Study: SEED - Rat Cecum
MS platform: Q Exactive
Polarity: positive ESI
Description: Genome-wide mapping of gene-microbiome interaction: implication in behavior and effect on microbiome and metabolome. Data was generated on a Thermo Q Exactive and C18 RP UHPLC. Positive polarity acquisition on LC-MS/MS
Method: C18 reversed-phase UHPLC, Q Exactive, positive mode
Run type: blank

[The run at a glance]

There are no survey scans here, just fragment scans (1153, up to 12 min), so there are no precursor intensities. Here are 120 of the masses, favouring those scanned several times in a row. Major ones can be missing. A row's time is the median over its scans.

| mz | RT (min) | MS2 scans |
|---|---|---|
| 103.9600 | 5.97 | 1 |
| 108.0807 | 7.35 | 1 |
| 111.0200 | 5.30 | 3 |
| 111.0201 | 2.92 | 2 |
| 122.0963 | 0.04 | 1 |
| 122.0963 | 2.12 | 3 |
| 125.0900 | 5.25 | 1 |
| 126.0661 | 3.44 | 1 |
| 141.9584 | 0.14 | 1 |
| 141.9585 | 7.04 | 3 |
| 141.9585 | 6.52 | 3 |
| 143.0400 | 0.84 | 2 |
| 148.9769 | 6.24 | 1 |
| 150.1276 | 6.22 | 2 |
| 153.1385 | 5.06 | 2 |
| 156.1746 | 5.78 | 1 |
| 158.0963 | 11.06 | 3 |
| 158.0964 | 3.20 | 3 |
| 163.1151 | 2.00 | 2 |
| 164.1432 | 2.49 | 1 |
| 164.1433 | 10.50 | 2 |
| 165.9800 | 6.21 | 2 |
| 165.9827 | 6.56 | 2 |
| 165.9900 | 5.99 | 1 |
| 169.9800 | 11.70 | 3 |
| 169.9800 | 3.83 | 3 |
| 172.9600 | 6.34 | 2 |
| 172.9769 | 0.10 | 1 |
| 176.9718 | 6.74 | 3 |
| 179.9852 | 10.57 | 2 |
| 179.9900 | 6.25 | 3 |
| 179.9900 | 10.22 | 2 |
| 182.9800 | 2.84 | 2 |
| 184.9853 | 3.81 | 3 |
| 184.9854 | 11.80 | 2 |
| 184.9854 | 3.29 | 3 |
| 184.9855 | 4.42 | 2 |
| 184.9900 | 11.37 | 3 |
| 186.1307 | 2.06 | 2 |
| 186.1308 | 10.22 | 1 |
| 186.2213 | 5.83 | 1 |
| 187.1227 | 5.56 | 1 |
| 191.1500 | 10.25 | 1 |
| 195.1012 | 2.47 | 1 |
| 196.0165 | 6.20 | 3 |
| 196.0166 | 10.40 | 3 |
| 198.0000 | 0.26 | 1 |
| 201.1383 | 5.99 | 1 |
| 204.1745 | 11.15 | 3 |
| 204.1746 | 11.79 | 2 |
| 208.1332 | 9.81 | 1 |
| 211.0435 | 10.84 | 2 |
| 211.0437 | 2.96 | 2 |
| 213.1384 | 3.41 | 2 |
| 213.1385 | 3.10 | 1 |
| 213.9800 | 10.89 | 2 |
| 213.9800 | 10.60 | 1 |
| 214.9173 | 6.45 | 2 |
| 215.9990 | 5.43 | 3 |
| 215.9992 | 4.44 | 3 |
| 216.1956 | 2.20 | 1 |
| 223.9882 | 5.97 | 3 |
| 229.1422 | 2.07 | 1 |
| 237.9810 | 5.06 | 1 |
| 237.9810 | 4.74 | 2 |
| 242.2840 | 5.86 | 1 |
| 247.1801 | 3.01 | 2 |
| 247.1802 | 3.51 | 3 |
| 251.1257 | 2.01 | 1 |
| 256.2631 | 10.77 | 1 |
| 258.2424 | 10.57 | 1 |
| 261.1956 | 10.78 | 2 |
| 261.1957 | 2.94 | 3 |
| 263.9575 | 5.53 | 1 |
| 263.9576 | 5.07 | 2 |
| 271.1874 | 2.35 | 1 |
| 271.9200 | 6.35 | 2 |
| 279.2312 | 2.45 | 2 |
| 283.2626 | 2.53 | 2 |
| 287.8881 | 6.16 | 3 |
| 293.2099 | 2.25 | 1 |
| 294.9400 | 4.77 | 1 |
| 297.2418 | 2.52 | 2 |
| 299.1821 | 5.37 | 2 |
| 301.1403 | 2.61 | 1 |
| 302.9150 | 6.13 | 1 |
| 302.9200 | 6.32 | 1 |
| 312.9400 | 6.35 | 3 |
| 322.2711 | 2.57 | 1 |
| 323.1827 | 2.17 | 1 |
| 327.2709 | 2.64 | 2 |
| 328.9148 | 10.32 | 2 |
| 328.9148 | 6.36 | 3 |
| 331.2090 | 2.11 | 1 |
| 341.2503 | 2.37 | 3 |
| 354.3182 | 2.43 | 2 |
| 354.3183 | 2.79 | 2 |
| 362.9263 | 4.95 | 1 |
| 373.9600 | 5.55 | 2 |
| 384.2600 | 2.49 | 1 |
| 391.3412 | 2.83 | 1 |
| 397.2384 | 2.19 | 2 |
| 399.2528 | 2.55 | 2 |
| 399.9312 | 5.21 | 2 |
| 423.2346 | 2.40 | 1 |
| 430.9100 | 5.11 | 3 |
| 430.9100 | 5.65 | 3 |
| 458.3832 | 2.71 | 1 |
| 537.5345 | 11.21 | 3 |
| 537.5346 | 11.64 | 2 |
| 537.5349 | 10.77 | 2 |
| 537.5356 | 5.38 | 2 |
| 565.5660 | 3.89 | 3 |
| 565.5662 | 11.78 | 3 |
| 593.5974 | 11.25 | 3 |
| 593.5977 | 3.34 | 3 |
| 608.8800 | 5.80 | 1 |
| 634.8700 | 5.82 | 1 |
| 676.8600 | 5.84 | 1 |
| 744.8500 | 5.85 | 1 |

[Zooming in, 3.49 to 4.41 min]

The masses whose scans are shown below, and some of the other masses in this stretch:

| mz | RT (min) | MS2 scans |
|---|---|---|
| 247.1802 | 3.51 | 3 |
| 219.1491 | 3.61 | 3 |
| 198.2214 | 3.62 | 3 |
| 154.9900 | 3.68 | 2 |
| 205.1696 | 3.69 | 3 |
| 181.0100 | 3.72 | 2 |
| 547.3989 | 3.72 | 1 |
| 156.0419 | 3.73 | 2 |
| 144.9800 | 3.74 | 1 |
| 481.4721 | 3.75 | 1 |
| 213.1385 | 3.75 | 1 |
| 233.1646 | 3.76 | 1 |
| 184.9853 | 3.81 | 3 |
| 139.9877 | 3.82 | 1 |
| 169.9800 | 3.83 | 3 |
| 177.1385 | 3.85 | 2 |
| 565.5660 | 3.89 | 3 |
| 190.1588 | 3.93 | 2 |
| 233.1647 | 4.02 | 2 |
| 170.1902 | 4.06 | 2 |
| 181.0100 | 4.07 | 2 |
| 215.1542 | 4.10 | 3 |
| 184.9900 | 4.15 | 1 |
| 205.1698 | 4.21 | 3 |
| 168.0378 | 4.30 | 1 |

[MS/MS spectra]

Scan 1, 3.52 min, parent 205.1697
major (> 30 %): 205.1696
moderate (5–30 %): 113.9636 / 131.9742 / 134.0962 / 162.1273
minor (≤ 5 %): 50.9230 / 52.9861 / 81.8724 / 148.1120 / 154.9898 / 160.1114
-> Tentative composition C13H21N2+. This spectrum alone may not be enough to confirm it.

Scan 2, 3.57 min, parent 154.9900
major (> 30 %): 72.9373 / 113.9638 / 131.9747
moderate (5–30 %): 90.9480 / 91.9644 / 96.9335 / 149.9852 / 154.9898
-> Reads as inorganic or metal-containing ion.

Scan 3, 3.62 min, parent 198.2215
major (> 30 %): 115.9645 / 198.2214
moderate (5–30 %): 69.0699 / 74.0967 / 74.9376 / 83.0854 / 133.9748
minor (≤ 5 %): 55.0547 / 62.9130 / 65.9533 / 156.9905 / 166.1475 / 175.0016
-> Tentative composition C13H28N+.

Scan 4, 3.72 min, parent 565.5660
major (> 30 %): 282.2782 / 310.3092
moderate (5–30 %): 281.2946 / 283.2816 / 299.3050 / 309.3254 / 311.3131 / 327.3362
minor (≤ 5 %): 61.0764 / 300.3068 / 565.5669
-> C36H73N2O2+; most likely C36H72N2O2 as [M+H]+. No structure assigned. Class: Fatty Acyls.
Annotated peaks:
  281.2946 C18H37N2+
  282.2782 C18H36NO+
  299.3050 C18H39N2O+
  309.3254 C20H41N2+
  310.3092 C20H40NO+
  327.3362 C20H43N2O+
  565.5669 precursor
Chance of each structure for C36H72N2O2 [M+H]+:
  N-[2-(hexadecanoylamino)ethyl]octadecanamide, CCCCCCCCCCCCCCCCCC(=O)NCCNC(=O)CCCCCCCCCCCCCCC, p=56%
  something else, p=44%

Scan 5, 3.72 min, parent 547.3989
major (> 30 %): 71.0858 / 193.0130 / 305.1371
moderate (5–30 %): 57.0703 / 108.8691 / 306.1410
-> C33H55O6+; most likely C33H54O6 as [M+H]+. No structure assigned. Class: Benzene and substituted derivatives.
Annotated peaks:
  57.0703 C4H9+
  71.0858 C5H11+
  193.0130 C9H5O5+
  305.1371 C17H21O5+

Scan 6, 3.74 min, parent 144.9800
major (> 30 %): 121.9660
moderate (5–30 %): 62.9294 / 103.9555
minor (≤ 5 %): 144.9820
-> Reads as inorganic or metal-containing ion. This scan alone may not settle the call.

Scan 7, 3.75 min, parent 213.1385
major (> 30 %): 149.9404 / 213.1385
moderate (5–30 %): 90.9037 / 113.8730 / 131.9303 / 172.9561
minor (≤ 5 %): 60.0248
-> Reads as inorganic or metal-containing ion.

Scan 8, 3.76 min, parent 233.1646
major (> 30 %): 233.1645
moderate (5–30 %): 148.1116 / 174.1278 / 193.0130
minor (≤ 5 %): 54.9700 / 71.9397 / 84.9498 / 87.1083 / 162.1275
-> Ion formula C14H21N2O+; adduct and structure open.
Annotated peaks:
  148.1116 C10H14N+ (C4H7NO lost)
  162.1275 C11H16N+ (C3H5NO lost)
  174.1278 C12H16N+ (C2H5NO lost)
  233.1645 precursor

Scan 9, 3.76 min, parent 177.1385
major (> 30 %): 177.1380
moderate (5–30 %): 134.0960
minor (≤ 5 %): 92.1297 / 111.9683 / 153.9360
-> C11H17N2+; most likely C11H16N2 as [M+H]+. No structure assigned.
Annotated peaks:
  134.0960 C9H12N+ (C2H5N lost)
  177.1380 precursor

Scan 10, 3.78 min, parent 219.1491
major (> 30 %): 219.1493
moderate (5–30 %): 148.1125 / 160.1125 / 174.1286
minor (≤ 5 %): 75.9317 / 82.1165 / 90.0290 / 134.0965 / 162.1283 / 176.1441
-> C13H19N2O+; most likely C13H18N2O as [M+H]+. No structure assigned.
Annotated peaks:
  134.0965 C9H12N+ (C4H7NO lost)
  148.1125 C10H14N+ (C3H5NO lost)
  160.1125 C11H14N+ (C2H5NO lost)
  162.1283 C11H16N+ (C2H3NO lost)
  176.1441 C12H18N+ (HNCO lost)
  219.1493 precursor

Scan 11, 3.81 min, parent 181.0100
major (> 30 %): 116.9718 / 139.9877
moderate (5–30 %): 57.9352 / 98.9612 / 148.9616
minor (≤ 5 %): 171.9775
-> Reads as inorganic or metal-containing ion.

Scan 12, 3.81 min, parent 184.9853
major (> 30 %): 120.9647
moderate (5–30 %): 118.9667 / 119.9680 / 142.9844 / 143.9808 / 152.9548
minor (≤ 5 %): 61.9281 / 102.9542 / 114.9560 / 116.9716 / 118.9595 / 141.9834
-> Reads as inorganic or metal-containing ion.

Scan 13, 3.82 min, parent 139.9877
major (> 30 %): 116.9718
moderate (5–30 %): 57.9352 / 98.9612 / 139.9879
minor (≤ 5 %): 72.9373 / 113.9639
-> Reads as inorganic or metal-containing ion.

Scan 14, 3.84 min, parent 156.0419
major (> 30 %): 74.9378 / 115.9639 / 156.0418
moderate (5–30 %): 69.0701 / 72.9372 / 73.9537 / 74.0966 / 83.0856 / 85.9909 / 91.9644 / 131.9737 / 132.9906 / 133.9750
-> Reads as inorganic or metal-containing ion.

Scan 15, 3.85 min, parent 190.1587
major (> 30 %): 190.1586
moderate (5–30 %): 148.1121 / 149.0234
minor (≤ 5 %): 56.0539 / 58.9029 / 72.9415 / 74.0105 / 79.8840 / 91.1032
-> Ion formula C13H20N+; adduct and structure open. This scan alone may not settle the call.

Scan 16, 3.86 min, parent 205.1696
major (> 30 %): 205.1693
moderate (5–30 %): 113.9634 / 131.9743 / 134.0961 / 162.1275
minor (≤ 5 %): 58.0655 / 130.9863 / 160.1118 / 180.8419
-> Tentative composition C13H21N2+. This ion alone may not settle the call.

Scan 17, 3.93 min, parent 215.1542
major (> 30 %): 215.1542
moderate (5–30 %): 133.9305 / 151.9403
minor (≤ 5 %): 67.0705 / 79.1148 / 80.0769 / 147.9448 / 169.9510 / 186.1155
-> Reads as inorganic or metal-containing ion. This scan alone may not settle the call.

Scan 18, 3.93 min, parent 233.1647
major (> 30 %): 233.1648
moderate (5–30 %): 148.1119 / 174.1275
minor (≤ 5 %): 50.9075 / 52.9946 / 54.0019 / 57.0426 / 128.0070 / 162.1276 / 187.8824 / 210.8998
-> C14H21N2O+; most likely C14H20N2O as [M+H]+. No structure assigned.
Annotated peaks:
  148.1119 C10H14N+ (C4H7NO lost)
  162.1276 C11H16N+ (C3H5NO lost)
  174.1275 C12H16N+ (C2H5NO lost)
  233.1648 precursor

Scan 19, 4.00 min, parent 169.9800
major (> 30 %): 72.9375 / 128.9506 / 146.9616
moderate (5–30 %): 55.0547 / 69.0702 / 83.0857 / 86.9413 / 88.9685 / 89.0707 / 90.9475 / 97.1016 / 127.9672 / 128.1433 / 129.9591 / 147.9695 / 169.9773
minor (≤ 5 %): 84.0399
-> Reads as inorganic or metal-containing ion.

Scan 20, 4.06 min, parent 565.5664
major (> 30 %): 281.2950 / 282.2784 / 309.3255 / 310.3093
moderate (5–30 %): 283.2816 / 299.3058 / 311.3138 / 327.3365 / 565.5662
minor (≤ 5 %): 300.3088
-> C36H73N2O2+; most likely C36H72N2O2 as [M+H]+. No structure assigned. Class: Fatty Acyls.
Annotated peaks:
  281.2950 C18H37N2+
  282.2784 C18H36NO+
  299.3058 C18H39N2O+
  309.3255 C20H41N2+
  310.3093 C20H40NO+
  327.3365 C20H43N2O+
  565.5662 precursor
Chance of each structure for C36H72N2O2 [M+H]+:
  N-[2-(hexadecanoylamino)ethyl]octadecanamide, CCCCCCCCCCCCCCCCCC(=O)NCCNC(=O)CCCCCCCCCCCCCCC, p=56%
  something else, p=44%

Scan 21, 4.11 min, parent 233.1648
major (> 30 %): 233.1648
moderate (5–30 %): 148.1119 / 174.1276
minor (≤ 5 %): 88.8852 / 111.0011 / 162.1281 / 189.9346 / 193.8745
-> Ion formula C14H21N2O+; adduct and structure open.
Annotated peaks:
  148.1119 C10H14N+ (C4H7NO lost)
  162.1281 C11H16N+ (C3H5NO lost)
  174.1276 C12H16N+ (C2H5NO lost)
  233.1648 precursor

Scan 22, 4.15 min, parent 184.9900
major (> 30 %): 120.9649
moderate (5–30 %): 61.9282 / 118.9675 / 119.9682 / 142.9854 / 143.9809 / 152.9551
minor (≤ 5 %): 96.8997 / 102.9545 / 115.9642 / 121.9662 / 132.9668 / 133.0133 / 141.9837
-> Reads as inorganic or metal-containing ion.

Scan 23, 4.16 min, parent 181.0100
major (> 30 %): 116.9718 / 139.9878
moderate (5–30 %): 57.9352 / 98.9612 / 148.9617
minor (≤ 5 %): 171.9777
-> Reads as inorganic or metal-containing ion.

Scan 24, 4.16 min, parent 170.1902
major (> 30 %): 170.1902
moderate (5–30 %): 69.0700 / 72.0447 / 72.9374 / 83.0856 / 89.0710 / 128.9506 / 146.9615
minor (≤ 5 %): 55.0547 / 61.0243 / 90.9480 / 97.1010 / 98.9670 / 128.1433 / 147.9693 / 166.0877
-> C11H24N+; most likely C11H23N as [M+H]+. No structure assigned.

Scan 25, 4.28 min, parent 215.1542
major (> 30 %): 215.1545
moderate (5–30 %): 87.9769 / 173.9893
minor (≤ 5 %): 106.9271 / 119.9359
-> Ion formula C14H19N2+; adduct and structure open. This ion alone may not settle the call.

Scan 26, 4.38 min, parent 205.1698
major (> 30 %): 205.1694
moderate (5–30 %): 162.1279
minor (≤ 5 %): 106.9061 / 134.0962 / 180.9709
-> C13H21N2+; most likely C13H20N2 as [M+H]+. No structure assigned.
Annotated peaks:
  134.0962 C9H12N+ (C4H9N lost)
  162.1279 C11H16N+ (C2H5N lost)
  205.1694 precursor

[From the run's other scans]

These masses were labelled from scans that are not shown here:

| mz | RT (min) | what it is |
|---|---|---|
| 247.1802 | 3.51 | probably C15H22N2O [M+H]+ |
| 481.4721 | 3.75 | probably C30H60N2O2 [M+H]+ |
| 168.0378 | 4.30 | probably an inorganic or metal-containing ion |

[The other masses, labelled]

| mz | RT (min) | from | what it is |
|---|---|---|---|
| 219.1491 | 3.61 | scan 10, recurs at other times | probably C13H18N2O [M+H]+ (perhaps background, or a peak's tail) |
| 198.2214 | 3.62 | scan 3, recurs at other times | tentatively C13H28N+ (perhaps background, or a peak's tail) |
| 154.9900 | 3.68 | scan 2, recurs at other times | probably an inorganic or metal-containing ion (perhaps background, or a peak's tail) |
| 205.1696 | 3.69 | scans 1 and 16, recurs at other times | tentatively C13H21N2+ (perhaps background, or a peak's tail) |
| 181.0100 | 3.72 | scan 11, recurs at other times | probably an inorganic or metal-containing ion (perhaps background, or a peak's tail) |
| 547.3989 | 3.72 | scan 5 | probably C33H54O6 [M+H]+ |
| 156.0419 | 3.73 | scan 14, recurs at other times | probably an inorganic or metal-containing ion (perhaps background, or a peak's tail) |
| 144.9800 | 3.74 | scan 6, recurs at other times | probably an inorganic or metal-containing ion (perhaps background, or a peak's tail) |
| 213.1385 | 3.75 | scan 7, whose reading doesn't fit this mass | not assigned |
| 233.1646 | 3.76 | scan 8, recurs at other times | C14H21N2O+ (perhaps background, or a peak's tail) |
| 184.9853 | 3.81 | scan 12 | probably an inorganic or metal-containing ion |
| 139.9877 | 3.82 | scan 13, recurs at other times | probably an inorganic or metal-containing ion (perhaps background, or a peak's tail) |
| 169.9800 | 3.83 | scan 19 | probably an inorganic or metal-containing ion |
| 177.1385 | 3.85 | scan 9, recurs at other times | probably C11H16N2 [M+H]+ (perhaps background, or a peak's tail) |
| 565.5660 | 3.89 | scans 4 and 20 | probably C36H72N2O2 [M+H]+ |
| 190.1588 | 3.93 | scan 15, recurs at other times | probably C13H20N+ (perhaps background, or a peak's tail) |
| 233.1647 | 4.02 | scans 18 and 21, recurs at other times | probably C14H20N2O [M+H]+ (perhaps background, or a peak's tail) |
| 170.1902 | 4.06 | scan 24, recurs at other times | probably C11H23N [M+H]+ (perhaps background, or a peak's tail) |
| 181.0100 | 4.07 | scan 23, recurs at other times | probably an inorganic or metal-containing ion (perhaps background, or a peak's tail) |
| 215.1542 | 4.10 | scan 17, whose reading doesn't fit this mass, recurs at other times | not assigned (perhaps background, or a peak's tail) |
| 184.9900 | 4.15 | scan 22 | probably an inorganic or metal-containing ion |
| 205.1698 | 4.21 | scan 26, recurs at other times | probably C13H20N2 [M+H]+ (perhaps background, or a peak's tail) |